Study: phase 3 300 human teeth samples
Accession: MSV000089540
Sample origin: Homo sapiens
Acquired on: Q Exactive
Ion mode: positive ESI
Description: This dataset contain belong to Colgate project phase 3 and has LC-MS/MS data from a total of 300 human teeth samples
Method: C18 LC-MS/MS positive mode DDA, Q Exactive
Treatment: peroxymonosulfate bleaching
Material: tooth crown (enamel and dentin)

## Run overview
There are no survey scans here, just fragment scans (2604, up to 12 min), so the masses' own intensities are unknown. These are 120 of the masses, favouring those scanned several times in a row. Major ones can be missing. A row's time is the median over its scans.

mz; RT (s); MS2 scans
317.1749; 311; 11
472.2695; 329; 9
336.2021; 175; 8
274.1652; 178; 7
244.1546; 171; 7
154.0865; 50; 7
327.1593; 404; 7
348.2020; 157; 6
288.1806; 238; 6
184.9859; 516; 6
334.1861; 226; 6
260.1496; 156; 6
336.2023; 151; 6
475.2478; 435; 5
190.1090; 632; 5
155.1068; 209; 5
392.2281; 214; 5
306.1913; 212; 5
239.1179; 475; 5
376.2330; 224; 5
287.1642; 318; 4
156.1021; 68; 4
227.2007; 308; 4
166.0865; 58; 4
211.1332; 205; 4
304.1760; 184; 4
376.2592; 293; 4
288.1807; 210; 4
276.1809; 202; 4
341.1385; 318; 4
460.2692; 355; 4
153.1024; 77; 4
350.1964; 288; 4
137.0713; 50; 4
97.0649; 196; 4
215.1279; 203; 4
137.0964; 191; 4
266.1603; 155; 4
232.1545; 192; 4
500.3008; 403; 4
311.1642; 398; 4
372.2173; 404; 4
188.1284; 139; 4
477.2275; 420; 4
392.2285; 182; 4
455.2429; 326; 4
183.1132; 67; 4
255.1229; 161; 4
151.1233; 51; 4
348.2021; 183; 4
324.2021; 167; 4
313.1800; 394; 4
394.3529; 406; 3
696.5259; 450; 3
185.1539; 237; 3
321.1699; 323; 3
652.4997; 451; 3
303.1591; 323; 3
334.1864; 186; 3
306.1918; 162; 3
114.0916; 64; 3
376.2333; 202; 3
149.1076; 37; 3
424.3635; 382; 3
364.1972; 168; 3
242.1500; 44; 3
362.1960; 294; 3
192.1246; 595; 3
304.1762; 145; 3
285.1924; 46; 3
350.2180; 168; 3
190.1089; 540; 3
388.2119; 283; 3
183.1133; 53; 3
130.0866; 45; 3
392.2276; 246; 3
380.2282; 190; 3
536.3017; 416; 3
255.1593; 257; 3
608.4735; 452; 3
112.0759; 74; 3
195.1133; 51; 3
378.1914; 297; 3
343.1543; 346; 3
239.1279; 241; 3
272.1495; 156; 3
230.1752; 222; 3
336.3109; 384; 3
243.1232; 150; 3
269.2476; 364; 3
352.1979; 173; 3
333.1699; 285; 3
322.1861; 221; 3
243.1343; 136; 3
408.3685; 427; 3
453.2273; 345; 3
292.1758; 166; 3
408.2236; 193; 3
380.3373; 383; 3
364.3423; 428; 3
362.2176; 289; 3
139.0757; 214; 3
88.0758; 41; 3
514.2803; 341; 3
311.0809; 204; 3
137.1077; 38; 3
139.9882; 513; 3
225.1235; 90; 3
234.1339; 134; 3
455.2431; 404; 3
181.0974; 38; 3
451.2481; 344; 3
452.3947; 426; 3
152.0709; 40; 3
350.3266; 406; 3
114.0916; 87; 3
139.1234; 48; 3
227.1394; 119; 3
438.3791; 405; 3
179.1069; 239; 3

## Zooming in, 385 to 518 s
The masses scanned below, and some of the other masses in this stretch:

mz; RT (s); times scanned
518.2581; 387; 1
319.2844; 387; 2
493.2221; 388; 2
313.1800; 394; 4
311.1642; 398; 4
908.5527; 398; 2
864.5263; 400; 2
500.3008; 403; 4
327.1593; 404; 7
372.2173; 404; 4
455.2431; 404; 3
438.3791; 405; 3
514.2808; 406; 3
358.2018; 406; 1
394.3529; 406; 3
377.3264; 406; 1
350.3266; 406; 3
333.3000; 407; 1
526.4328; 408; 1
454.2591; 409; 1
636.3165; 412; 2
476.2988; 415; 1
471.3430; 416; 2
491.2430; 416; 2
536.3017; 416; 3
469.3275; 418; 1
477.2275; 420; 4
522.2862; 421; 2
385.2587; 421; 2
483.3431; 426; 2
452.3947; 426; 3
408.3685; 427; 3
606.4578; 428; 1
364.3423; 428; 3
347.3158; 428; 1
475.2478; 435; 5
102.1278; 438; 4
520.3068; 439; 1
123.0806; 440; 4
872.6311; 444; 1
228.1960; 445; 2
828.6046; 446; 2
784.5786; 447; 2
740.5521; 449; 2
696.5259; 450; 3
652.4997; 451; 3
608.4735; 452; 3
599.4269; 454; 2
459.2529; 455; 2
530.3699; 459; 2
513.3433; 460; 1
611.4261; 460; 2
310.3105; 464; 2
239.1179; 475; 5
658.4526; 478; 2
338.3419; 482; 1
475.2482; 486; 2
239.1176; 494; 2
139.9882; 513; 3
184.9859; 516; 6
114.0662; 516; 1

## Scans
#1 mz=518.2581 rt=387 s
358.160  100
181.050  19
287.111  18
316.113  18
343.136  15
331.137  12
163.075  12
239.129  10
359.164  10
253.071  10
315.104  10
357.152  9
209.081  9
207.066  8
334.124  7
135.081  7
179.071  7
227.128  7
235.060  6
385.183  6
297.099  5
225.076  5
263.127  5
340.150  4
Fragments with one fitting formula: 135.081 C9H11O+. Tentative formulas, best first: C28H40NO6S+, score 0.31.

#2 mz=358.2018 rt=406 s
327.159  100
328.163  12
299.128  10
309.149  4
Tentative composition C21H28NO4+. (p = 0.62).
Peak formulas, by exact mass:
327.159 = C20H23O4+
309.149 = C20H21O3+
299.128 = C18H19O4+

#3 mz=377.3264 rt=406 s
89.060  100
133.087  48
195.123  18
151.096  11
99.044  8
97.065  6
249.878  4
[M+H]+ of C21H44O5; a weak lead is 2-[2-[2-(2-tridecoxyethoxy)ethoxy]ethoxy]ethanol, CCCCCCCCCCCCCOCCOCCOCCOCCO or something close to it. (p = 0.51). Class: Organooxygen compounds.
Possible structures for C21H44O5 [M+H]+ (probability):
2-[2-[2-(2-tridecoxyethoxy)ethoxy]ethoxy]ethanol, CCCCCCCCCCCCCOCCOCCOCCOCCO: 42%
not listed: 58%
Peak formulas, by exact mass:
195.123 = C8H19O5+
151.096 = C6H15O4+
99.044 = C5H7O2+
97.065 = C6H9O+

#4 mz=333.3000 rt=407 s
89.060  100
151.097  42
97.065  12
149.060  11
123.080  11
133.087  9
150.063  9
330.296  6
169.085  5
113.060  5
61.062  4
[M+H]+ of C19H40O4; a weak lead is 2-[2-(2-tridecoxyethoxy)ethoxy]ethanol, CCCCCCCCCCCCCOCCOCCOCCO or something close to it. (p = 0.65).
Peak formulas, by exact mass:
151.097 = C6H15O4+
113.060 = C6H9O2+
97.065 = C6H9O+

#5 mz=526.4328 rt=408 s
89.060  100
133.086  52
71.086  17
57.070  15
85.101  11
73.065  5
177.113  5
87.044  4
[M+NH4]+ of C27H56O8; a weak lead is CCCCCCCCCCCCCOCCOCCOCCOCCOCCOCCOCCO or something close to it. (p = 0.69).
Peak formulas, by exact mass:
87.044 = C4H7O2+
85.101 = C6H13+
73.065 = C4H9O+
71.086 = C5H11+
57.070 = C4H9+

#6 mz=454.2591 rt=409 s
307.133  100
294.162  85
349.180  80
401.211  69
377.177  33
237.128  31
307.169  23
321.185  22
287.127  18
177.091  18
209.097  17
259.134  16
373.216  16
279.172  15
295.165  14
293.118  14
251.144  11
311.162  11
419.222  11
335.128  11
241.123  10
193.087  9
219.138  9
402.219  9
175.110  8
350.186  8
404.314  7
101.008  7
Tentative composition C27H36NO5+. (p = 0.79).
Peak formulas, by exact mass:
419.222 = C27H31O4+
401.211 = C27H29O3+
377.177 = C24H25O4+
373.216 = C26H29O2+
349.180 = C23H25O3+
321.185 = C22H25O2+
307.169 = C21H23O2+
307.133 = C20H19O3+
294.162 = C20H22O2+•
293.118 = C19H17O3+
287.127 = C17H19O4+
259.134 = C16H19O3+
251.144 = C18H19O+
241.123 = C16H17O2+
237.128 = C17H17O+
219.138 = C14H19O2+
209.097 = C15H13O+
177.091 = C11H13O2+

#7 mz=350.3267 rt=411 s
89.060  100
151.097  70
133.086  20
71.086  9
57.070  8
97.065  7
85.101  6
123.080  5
Elutes with scan 4, and the two masses fit one molecule, C19H40O4, as [M+H]+ there and [M+NH4]+ here. [M+NH4]+ of C19H40O4; a weak lead is 2-[2-(2-tridecoxyethoxy)ethoxy]ethanol, CCCCCCCCCCCCCOCCOCCOCCO or something close to it. (p = 0.56).
Peak formulas, by exact mass:
151.097 = C6H15O4+
97.065 = C6H9O+
85.101 = C6H13+
71.086 = C5H11+
57.070 = C4H9+

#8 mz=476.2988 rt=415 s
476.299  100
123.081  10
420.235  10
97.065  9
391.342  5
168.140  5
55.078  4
Tentative composition C25H43NNaO6+. A better scan would help confirm this. (p = 0.85).
Peak formulas, by exact mass:
476.299 = C25H43NNaO6+ precursor
420.235 = C21H35NNaO6+
97.065 = C6H9O+

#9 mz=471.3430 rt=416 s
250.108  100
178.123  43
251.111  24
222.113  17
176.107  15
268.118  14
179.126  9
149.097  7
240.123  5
Tentative composition C25H47N2O6+. This ion alone may not settle the call. (p = 0.65).
Peak formulas, by exact mass:
250.108 = C13H16NO4+
240.123 = C12H18NO4+
222.113 = C12H16NO3+
178.123 = C11H16NO+
176.107 = C11H14NO+
149.097 = C10H13O+

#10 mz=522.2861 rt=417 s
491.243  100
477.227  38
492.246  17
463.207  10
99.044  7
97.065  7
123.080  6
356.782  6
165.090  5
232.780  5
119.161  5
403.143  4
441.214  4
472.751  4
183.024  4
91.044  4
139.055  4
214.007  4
Mass differences fit CH5N to 491.243, C2H7N to 477.227. Tentative formulas, best first: C31H40NO6+, score 0.54. Assuming C31H40NO6+: fragments: 491.243 C30H35O6+, 477.227 C29H33O6+, 165.090 C10H13O2+, 139.055 C11H7+, 99.044 C5H7O2+, 97.065 C6H9O+.

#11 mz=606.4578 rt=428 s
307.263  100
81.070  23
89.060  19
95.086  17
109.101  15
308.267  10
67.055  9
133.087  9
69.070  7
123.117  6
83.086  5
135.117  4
C32H64NO9+; most likely C32H60O9 as [M+NH4]+. No structure assigned. (p = 0.89).
Possible structures for C32H60O9 [M+NH4]+ (probability):
CCCCCC=CCC=CCCCCCCCC(=O)OCCOCCOCCOCCOCCOCCOCCO (in silico): 18%
not listed: 82%
Peak formulas, by exact mass:
307.263 = C20H35O2+
135.117 = C10H15+
123.117 = C9H15+
109.101 = C8H13+
95.086 = C7H11+
83.086 = C6H11+
81.070 = C6H9+
69.070 = C5H9+
67.055 = C5H7+

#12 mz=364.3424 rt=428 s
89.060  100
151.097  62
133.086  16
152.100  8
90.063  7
[M+NH4]+ of C20H42O4; a weak lead is 2-[2-(2-tetradecoxyethoxy)ethoxy]ethanol, CCCCCCCCCCCCCCOCCOCCOCCO or something close to it. (p = 0.59).
Peak formulas, by exact mass:
151.097 = C6H15O4+

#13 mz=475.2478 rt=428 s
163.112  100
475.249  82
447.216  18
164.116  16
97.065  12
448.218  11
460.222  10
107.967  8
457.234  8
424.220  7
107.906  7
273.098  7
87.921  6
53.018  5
Mass differences fit C2H4 to 447.216. Fragments with one fitting formula: 163.112 C11H15O+, 97.065 C6H9O+. Tentative formulas, best first: C23H40O8P+, score 0.39; C22H39N2O7S+, score 0.24.

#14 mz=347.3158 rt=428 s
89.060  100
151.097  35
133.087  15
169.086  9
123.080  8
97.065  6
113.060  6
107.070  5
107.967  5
Comes out with scan 12, and the two masses fit one molecule, C20H42O4, as [M+NH4]+ there and [M+H]+ here. [M+H]+ of C20H42O4; a weak lead is 2-[2-(2-tetradecoxyethoxy)ethoxy]ethanol, CCCCCCCCCCCCCCOCCOCCOCCO or something close to it. (p = 0.56).
Peak formulas, by exact mass:
151.097 = C6H15O4+
113.060 = C6H9O2+
107.070 = C4H11O3+
97.065 = C6H9O+

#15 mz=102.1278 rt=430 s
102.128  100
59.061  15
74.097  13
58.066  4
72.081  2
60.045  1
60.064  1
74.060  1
Ion formula C6H16N+; adduct and structure open. (p = 0.97).
Peak formulas, by exact mass:
102.128 = C6H16N+ precursor
74.097 = C4H12N+
72.081 = C4H10N+
58.066 = C3H8N+

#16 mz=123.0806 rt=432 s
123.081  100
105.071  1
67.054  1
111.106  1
C8H11O+; most likely C8H10O as [M+H]+. No structure assigned. (p = 0.76).
Possible structures for C8H10O [M+H]+ (probability):
tricyclo[3.2.1.02,7]oct-3-en-6-ol, OC1C2C=CC3C(C2)C13: 5%
4-methylcyclohepta-2,4,6-trien-1-ol, CC1=CC=CC(O)C=C1: 5%
bicyclo[3.2.1]oct-6-en-2-one, O=C1CCC2C=CC1C2: 5%
not listed: 85%
Peak formulas, by exact mass:
105.071 = C8H9+
67.054 = C5H7+

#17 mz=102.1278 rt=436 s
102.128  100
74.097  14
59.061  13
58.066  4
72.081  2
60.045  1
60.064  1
[M+H]+ of C6H15N, probably Triethylamine, CCN(CC)CC. (p = 0.80).
Possible structures for C6H15N [M+H]+ (probability):
Triethylamine, CCN(CC)CC: 80%
not listed: 20%
Peak formulas, by exact mass:
102.128 = C6H16N+ precursor
74.097 = C4H12N+
72.081 = C4H10N+
58.066 = C3H8N+

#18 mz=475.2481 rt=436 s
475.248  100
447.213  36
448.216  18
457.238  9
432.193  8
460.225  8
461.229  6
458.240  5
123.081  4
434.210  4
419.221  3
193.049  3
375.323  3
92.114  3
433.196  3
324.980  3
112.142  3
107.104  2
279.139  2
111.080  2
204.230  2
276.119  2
Tentative composition C30H35O5+. This ion alone may not settle the call.

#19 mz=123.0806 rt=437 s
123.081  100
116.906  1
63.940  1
Ion formula C8H11O+; adduct and structure open. A better scan would help confirm this.

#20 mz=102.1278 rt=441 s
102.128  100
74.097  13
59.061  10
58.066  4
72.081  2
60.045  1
[M+H]+ of C6H15N, probably Triethylamine, CCN(CC)CC. (p = 0.72).
Possible structures for C6H15N [M+H]+ (probability):
Triethylamine, CCN(CC)CC: 72%
not listed: 28%
Peak formulas, by exact mass:
102.128 = C6H16N+ precursor
74.097 = C4H12N+
72.081 = C4H10N+
58.066 = C3H8N+

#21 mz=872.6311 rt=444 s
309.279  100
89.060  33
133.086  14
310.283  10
C44H90NO15+; most likely C44H86O15 as [M+NH4]+. No structure assigned. (p = 0.93).
Possible structures for C44H86O15 [M+NH4]+ (probability):
CCCCCCCCC=CCCCCCCCC(=O)OCCOCCOCCOCCOCCOCCOCCOCCOCCOCCOCCOCCOCCO (in silico): 20%
not listed: 80%
Peak formulas, by exact mass:
309.279 = C20H37O2+
133.086 = C6H13O3+
89.060 = C4H9O2+

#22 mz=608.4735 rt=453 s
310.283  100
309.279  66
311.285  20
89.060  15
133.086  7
C32H66NO9+; most likely C32H62O9 as [M+NH4]+. No structure assigned. Some main peaks are unassigned, so the spectrum may be mixed.

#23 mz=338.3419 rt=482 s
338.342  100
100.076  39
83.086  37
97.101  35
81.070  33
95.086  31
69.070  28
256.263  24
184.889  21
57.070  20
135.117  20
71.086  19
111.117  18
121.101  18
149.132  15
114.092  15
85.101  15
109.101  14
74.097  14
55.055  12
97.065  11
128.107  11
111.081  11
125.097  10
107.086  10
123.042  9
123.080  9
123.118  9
Level 3: C22H43NO | [M+H]+ | FA 22:1 amide or isomer. The chain is known only by its carbons and double bonds.
Peak formulas, by exact mass:
338.342 = C22H44NO+ precursor
149.132 = C11H17+
135.117 = C10H15+
128.107 = C7H14NO+
125.097 = C8H13O+
123.118 = C9H15+
121.101 = C9H13+
114.092 = C6H12NO+
111.117 = C8H15+
111.081 = C7H11O+
109.101 = C8H13+
107.086 = C8H11+
100.076 = C5H10NO+
97.101 = C7H13+
97.065 = C6H9O+
95.086 = C7H11+
85.101 = C6H13+
83.086 = C6H11+
81.070 = C6H9+
71.086 = C5H11+
69.070 = C5H9+
57.070 = C4H9+
55.055 = C4H7+

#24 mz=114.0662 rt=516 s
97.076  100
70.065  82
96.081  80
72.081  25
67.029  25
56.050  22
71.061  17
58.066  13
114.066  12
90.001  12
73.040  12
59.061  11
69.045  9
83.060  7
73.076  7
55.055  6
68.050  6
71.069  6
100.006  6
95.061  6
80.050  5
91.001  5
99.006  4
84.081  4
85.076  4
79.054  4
C4H8N3O+; most likely C4H7N3O as [M+H]+. No structure assigned.

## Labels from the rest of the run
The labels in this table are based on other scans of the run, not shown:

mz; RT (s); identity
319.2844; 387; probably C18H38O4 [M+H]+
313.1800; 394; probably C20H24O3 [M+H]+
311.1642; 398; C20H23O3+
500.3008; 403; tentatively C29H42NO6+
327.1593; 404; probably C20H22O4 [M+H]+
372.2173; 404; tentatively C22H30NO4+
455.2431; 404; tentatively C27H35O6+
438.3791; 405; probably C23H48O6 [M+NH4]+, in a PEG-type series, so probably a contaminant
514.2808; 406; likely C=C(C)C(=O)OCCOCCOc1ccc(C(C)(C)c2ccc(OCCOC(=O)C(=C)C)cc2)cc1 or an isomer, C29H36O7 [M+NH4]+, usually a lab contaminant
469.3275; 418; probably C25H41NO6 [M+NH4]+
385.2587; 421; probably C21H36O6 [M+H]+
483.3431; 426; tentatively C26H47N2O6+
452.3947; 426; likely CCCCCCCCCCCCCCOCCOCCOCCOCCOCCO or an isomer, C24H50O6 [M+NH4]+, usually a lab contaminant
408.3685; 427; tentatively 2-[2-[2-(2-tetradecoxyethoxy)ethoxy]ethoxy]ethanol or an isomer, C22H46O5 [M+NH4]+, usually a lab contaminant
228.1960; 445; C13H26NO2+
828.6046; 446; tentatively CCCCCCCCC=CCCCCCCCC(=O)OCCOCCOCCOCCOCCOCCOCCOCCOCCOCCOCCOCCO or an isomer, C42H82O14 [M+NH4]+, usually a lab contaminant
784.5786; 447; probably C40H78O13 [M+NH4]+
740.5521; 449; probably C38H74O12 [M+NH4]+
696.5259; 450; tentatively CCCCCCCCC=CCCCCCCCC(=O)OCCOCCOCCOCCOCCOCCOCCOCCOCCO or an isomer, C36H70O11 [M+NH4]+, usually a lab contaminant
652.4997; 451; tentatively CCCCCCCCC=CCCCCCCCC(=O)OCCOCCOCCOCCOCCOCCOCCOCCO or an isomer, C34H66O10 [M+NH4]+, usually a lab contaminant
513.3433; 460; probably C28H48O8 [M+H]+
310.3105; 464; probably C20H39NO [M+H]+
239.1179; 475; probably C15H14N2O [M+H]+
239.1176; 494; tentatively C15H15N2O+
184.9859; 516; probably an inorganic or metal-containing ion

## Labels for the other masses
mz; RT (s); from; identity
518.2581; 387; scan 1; unlabelled
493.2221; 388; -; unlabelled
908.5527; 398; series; probably a PEG-type polymer or detergent, one of a series with steps of C2H4O
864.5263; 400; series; probably a PEG-type polymer or detergent, one of a series with steps of C2H4O
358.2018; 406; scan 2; tentatively C21H28NO4+
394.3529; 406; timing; probably [M+NH4]+ of the molecule that gives 377.3264 (C21H44O5), usually a lab contaminant
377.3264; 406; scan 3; tentatively 2-[2-[2-(2-tridecoxyethoxy)ethoxy]ethoxy]ethanol or an isomer, C21H44O5 [M+H]+, usually a lab contaminant
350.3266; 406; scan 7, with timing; probably [M+NH4]+ of the molecule that gives 333.3000 (tentatively 2-[2-(2-tridecoxyethoxy)ethoxy]ethanol or an isomer), usually a lab contaminant
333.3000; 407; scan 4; tentatively 2-[2-(2-tridecoxyethoxy)ethoxy]ethanol or an isomer, C19H40O4 [M+H]+, usually a lab contaminant
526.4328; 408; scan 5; tentatively CCCCCCCCCCCCCOCCOCCOCCOCCOCCOCCOCCO or an isomer, C27H56O8 [M+NH4]+, usually a lab contaminant
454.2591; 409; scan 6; tentatively C27H36NO5+
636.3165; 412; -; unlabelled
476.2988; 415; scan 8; tentatively C25H43NNaO6+
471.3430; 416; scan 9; tentatively C25H47N2O6+
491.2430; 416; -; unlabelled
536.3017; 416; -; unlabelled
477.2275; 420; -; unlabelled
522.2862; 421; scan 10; unlabelled
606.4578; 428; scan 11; probably C32H60O9 [M+NH4]+
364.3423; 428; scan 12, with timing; probably [M+NH4]+ of the molecule that gives 347.3158 (tentatively 2-[2-(2-tetradecoxyethoxy)ethoxy]ethanol or an isomer), usually a lab contaminant
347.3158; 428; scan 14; tentatively 2-[2-(2-tetradecoxyethoxy)ethoxy]ethanol or an isomer, C20H42O4 [M+H]+, usually a lab contaminant
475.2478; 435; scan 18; tentatively C30H35O5+
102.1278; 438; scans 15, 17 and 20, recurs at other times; likely Triethylamine, C6H15N [M+H]+, usually a lab contaminant (perhaps background, or a peak's tail)
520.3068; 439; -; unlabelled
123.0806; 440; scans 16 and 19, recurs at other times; probably C8H10O [M+H]+ (perhaps background, or a peak's tail)
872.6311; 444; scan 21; probably C44H86O15 [M+NH4]+
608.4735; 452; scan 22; probably C32H62O9 [M+NH4]+ (the spectrum may be mixed)
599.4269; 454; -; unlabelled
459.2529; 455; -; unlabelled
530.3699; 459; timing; probably [M+NH4]+ of the molecule that gives 513.3433 (C28H48O8)
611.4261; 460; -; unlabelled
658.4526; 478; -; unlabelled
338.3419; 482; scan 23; tentatively FA 22:1 amide or an isomer, C22H43NO [M+H]+, usually a lab contaminant
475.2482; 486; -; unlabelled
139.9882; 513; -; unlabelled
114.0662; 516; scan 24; probably C4H7N3O [M+H]+

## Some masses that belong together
- At 406 s, 2 masses probably come from one molecule, tentatively 2-[2-[2-(2-tridecoxyethoxy)ethoxy]ethoxy]ethanol or an isomer (C21H44O5), usually a lab contaminant: 377.3264 [M+H]+ and 394.3529 [M+NH4]+.
- At 407 s, 2 masses probably come from one molecule, tentatively 2-[2-(2-tridecoxyethoxy)ethoxy]ethanol or an isomer (C19H40O4), usually a lab contaminant: 333.3000 [M+H]+ and 350.3266 [M+NH4]+.
- At 428 s, 2 masses probably come from one molecule, tentatively 2-[2-(2-tetradecoxyethoxy)ethoxy]ethanol or an isomer (C20H42O4), usually a lab contaminant: 347.3158 [M+H]+ and 364.3423 [M+NH4]+.
- At 460 s, 2 masses probably come from one molecule, C28H48O8: 513.3433 [M+H]+ and 530.3699 [M+NH4]+.